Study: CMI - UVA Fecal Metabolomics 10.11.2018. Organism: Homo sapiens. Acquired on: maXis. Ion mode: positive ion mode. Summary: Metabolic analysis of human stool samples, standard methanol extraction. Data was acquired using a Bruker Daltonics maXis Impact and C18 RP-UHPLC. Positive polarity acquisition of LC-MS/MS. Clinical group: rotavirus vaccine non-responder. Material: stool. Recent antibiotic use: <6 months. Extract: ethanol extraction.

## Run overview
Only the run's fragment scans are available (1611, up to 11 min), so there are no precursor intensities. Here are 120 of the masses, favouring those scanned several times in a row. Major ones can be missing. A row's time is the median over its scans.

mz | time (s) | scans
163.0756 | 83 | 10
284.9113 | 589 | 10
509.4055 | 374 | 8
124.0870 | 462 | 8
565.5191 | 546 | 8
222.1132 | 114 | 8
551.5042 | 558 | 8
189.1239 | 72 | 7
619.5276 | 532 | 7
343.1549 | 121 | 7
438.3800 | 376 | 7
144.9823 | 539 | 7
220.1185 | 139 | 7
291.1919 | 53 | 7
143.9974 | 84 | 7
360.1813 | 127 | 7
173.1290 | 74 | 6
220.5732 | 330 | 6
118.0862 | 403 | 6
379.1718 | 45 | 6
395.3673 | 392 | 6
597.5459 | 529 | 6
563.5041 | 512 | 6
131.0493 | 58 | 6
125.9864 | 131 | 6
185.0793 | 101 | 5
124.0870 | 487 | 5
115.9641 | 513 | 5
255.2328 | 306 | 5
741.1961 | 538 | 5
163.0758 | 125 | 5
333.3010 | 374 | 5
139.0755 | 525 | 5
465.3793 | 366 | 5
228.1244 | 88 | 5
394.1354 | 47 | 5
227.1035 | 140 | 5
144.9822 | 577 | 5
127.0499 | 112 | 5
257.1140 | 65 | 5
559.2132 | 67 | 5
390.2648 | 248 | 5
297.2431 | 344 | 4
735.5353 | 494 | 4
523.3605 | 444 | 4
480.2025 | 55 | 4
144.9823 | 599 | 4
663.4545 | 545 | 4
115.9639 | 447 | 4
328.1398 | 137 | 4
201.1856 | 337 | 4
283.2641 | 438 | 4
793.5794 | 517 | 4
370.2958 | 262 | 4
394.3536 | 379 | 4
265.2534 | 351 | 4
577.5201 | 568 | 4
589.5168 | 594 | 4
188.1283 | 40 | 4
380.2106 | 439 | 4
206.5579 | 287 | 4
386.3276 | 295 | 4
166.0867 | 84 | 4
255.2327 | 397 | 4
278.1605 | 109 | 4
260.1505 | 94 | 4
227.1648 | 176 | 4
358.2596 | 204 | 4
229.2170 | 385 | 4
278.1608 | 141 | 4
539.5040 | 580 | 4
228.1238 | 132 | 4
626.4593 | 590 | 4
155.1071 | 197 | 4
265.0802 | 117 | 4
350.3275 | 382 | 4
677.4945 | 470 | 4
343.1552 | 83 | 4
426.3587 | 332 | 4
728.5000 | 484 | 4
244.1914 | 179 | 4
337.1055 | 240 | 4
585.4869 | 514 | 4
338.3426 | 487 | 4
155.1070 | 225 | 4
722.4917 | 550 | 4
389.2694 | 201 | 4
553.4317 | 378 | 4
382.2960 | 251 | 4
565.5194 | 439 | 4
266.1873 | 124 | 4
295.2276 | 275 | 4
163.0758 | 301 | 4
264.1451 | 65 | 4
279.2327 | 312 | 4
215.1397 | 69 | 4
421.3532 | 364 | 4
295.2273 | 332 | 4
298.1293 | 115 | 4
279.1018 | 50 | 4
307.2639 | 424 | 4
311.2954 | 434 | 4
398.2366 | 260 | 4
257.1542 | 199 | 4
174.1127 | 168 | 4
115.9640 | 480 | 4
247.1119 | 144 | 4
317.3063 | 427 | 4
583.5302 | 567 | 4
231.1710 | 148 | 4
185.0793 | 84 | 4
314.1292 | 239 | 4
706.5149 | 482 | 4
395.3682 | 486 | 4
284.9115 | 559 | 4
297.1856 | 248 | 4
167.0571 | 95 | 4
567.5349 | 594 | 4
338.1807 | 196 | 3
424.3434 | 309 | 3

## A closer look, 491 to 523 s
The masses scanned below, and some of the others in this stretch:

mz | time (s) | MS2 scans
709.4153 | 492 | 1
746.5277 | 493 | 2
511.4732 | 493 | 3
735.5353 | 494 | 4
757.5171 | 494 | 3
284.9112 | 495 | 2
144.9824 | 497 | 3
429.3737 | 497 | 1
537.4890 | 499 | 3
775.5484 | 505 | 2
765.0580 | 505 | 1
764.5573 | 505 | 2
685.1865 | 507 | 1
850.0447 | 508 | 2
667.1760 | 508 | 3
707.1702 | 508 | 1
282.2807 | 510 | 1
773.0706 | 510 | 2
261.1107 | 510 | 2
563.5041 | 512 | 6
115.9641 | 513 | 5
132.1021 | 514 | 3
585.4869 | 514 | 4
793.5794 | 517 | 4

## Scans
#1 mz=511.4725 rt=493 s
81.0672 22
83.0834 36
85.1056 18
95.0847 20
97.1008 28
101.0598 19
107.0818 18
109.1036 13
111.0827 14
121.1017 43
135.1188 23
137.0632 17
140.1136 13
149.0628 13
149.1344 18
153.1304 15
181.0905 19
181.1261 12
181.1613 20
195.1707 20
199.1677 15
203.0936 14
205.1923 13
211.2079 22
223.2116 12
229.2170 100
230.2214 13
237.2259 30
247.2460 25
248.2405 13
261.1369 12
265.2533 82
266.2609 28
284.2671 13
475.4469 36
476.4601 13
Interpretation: Best ion formula, uncertain: C32H63O4+. Some main peaks are unassigned, so the spectrum may be mixed.

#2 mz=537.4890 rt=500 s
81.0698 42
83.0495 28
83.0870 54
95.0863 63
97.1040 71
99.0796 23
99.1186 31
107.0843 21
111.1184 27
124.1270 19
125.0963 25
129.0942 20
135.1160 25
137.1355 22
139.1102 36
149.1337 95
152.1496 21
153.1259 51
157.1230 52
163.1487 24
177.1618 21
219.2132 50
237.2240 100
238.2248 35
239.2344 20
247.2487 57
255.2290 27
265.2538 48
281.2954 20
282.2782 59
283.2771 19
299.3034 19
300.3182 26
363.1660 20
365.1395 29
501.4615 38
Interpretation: The ion is C34H65O4+. Some main peaks are unassigned, so the spectrum may be mixed.

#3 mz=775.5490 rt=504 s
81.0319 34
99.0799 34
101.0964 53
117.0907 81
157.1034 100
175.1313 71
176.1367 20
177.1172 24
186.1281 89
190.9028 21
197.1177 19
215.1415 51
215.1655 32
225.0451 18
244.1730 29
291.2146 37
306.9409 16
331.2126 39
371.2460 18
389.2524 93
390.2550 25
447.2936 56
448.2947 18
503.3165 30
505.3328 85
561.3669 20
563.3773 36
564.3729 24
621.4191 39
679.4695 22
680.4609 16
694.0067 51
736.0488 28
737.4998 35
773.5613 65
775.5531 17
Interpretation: Fragments with one fitting formula: 101.0964 C6H13O+.

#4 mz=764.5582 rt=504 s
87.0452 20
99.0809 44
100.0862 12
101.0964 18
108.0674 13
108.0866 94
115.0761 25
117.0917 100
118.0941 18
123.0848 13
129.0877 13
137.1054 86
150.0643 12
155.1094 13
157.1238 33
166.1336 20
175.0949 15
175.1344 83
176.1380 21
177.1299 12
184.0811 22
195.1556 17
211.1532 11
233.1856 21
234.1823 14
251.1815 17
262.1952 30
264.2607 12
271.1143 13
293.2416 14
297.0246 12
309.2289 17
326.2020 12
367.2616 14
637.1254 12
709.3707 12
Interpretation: Best ion formula, uncertain: C44H79NO7P+. This scan alone may not settle the call.

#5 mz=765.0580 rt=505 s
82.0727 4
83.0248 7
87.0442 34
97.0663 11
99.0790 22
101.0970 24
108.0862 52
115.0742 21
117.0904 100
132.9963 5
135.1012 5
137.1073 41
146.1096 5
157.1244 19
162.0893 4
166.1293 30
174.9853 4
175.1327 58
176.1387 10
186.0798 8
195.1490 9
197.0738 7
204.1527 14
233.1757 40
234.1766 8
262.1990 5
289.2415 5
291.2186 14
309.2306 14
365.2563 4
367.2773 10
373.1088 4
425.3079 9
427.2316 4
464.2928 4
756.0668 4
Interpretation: Fragments with one fitting formula: 137.1073 C8H13N2+, 135.1012 C6H15O3+, 87.0442 C4H7O2+.

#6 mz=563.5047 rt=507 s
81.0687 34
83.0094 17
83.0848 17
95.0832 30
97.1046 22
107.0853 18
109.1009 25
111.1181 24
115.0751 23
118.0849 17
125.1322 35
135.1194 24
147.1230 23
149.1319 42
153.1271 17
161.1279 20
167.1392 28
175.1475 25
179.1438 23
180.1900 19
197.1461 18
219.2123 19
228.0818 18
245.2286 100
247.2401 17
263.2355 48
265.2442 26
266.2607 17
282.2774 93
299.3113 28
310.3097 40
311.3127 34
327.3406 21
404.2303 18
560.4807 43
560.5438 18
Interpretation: Best ion formula, uncertain: C36H67O4+.

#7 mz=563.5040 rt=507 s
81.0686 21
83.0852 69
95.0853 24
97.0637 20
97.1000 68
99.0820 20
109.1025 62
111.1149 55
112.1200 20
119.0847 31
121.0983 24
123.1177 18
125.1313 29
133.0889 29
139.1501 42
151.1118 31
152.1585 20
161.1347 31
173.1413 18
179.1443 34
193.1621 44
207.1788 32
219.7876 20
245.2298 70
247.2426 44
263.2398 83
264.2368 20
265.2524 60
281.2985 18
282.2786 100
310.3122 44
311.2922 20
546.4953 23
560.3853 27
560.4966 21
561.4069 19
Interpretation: Best ion formula, uncertain: C36H67O4+. This scan alone may not settle the call. Some main peaks are unassigned, so the spectrum may be mixed.

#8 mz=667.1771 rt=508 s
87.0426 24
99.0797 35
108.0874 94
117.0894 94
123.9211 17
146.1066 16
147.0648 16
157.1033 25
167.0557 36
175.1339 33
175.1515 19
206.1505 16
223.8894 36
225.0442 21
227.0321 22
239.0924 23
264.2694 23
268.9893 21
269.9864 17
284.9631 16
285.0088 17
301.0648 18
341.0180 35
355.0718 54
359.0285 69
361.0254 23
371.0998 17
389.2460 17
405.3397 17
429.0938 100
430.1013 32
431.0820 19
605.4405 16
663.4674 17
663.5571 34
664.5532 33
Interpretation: Reads as siloxane background ion. This scan alone may not settle the call.

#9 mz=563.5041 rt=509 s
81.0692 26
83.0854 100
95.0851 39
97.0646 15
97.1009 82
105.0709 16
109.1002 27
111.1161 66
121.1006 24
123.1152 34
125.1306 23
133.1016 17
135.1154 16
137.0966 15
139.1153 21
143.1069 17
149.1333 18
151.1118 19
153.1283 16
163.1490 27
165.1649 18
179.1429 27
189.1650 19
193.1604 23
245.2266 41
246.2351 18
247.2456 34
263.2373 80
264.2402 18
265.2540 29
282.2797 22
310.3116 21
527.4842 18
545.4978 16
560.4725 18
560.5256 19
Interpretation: Best ion formula, uncertain: C36H67O4+.

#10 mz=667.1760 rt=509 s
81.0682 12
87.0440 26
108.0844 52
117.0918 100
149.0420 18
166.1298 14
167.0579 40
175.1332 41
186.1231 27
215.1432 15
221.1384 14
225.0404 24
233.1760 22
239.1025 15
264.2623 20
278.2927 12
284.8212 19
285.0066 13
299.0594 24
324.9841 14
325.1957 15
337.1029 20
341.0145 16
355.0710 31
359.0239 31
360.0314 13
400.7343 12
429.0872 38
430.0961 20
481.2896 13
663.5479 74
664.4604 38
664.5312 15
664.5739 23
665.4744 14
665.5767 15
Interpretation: Reads as siloxane background ion. This scan alone may not settle the call.

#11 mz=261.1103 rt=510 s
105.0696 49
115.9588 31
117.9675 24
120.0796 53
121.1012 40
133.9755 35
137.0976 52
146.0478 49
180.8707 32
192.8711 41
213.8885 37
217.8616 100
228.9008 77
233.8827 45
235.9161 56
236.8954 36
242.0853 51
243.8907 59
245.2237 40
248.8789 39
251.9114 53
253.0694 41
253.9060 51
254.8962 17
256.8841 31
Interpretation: Fragments with one fitting formula: 121.1012 C9H13+, 105.0696 C8H9+.

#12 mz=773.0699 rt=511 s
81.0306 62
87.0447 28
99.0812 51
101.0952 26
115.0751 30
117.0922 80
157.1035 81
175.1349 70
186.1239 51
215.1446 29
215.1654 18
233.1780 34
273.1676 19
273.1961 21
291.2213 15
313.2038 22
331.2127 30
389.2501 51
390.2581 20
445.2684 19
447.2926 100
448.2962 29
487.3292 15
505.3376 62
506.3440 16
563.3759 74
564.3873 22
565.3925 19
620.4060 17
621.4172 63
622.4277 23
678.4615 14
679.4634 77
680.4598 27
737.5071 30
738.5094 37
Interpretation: Fragments with one fitting formula: 99.0812 C6H11O+, 87.0447 C4H7O2+.

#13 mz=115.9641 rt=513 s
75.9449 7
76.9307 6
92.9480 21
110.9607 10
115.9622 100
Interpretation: Reads as inorganic or metal-containing ion.

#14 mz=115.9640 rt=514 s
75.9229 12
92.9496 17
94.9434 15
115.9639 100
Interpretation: Reads as inorganic or metal-containing ion. This scan alone may not settle the call.

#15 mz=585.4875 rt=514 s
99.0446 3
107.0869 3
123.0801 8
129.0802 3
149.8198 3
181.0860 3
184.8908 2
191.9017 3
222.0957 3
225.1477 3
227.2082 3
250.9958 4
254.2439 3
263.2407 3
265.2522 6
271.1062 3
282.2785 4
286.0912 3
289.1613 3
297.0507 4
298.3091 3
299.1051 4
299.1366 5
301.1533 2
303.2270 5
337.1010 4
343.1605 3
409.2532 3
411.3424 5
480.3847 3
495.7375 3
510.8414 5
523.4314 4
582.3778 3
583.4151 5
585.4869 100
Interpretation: The ion is C36H66NaO4+. Another ion of the same compound would help confirm this.

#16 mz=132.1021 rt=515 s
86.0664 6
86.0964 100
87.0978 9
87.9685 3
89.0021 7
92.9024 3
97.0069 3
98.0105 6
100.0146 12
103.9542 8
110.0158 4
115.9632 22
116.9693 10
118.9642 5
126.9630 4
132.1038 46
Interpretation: Tentatively Leucine, CC(C)CC(N)C(=O)O or a related isomer (C6H13NO2, [M+H]+). Likely class: Carboxylic acids and derivatives.

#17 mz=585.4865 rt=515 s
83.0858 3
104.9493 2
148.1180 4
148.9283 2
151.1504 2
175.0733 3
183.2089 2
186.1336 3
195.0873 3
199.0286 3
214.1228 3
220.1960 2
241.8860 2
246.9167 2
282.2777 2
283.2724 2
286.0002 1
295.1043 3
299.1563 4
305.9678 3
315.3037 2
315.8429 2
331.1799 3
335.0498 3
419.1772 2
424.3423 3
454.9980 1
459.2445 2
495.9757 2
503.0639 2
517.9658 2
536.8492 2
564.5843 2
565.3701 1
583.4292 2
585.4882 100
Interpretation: The ion is C36H66NaO4+. Another ion of the same compound would help confirm this.

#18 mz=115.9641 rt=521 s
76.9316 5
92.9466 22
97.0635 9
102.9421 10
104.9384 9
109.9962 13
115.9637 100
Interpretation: Reads as inorganic or metal-containing ion.

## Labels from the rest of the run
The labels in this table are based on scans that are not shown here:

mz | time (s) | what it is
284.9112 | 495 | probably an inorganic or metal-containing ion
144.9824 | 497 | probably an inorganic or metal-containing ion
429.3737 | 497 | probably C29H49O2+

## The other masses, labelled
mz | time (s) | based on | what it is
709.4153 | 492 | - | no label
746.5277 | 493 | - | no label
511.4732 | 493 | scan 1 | tentatively C32H63O4+ (the spectrum may be mixed)
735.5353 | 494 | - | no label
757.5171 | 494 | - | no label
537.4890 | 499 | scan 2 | probably C34H65O4+ (the spectrum may be mixed)
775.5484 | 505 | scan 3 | no label
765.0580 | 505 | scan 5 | no label
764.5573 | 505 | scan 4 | tentatively C44H79NO7P+
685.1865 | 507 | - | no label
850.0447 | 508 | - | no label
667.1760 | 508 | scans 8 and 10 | probably a siloxane background ion
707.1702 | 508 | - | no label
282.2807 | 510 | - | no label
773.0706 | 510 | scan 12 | no label
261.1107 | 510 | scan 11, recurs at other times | no label (perhaps background, or a peak's tail)
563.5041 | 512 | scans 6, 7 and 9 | tentatively C36H67O4+
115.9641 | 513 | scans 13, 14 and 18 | probably an inorganic or metal-containing ion
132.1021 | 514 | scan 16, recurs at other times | tentatively Leucine or an isomer, C6H13NO2 [M+H]+ (perhaps background, or a peak's tail)
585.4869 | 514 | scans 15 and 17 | probably C36H66NaO4+
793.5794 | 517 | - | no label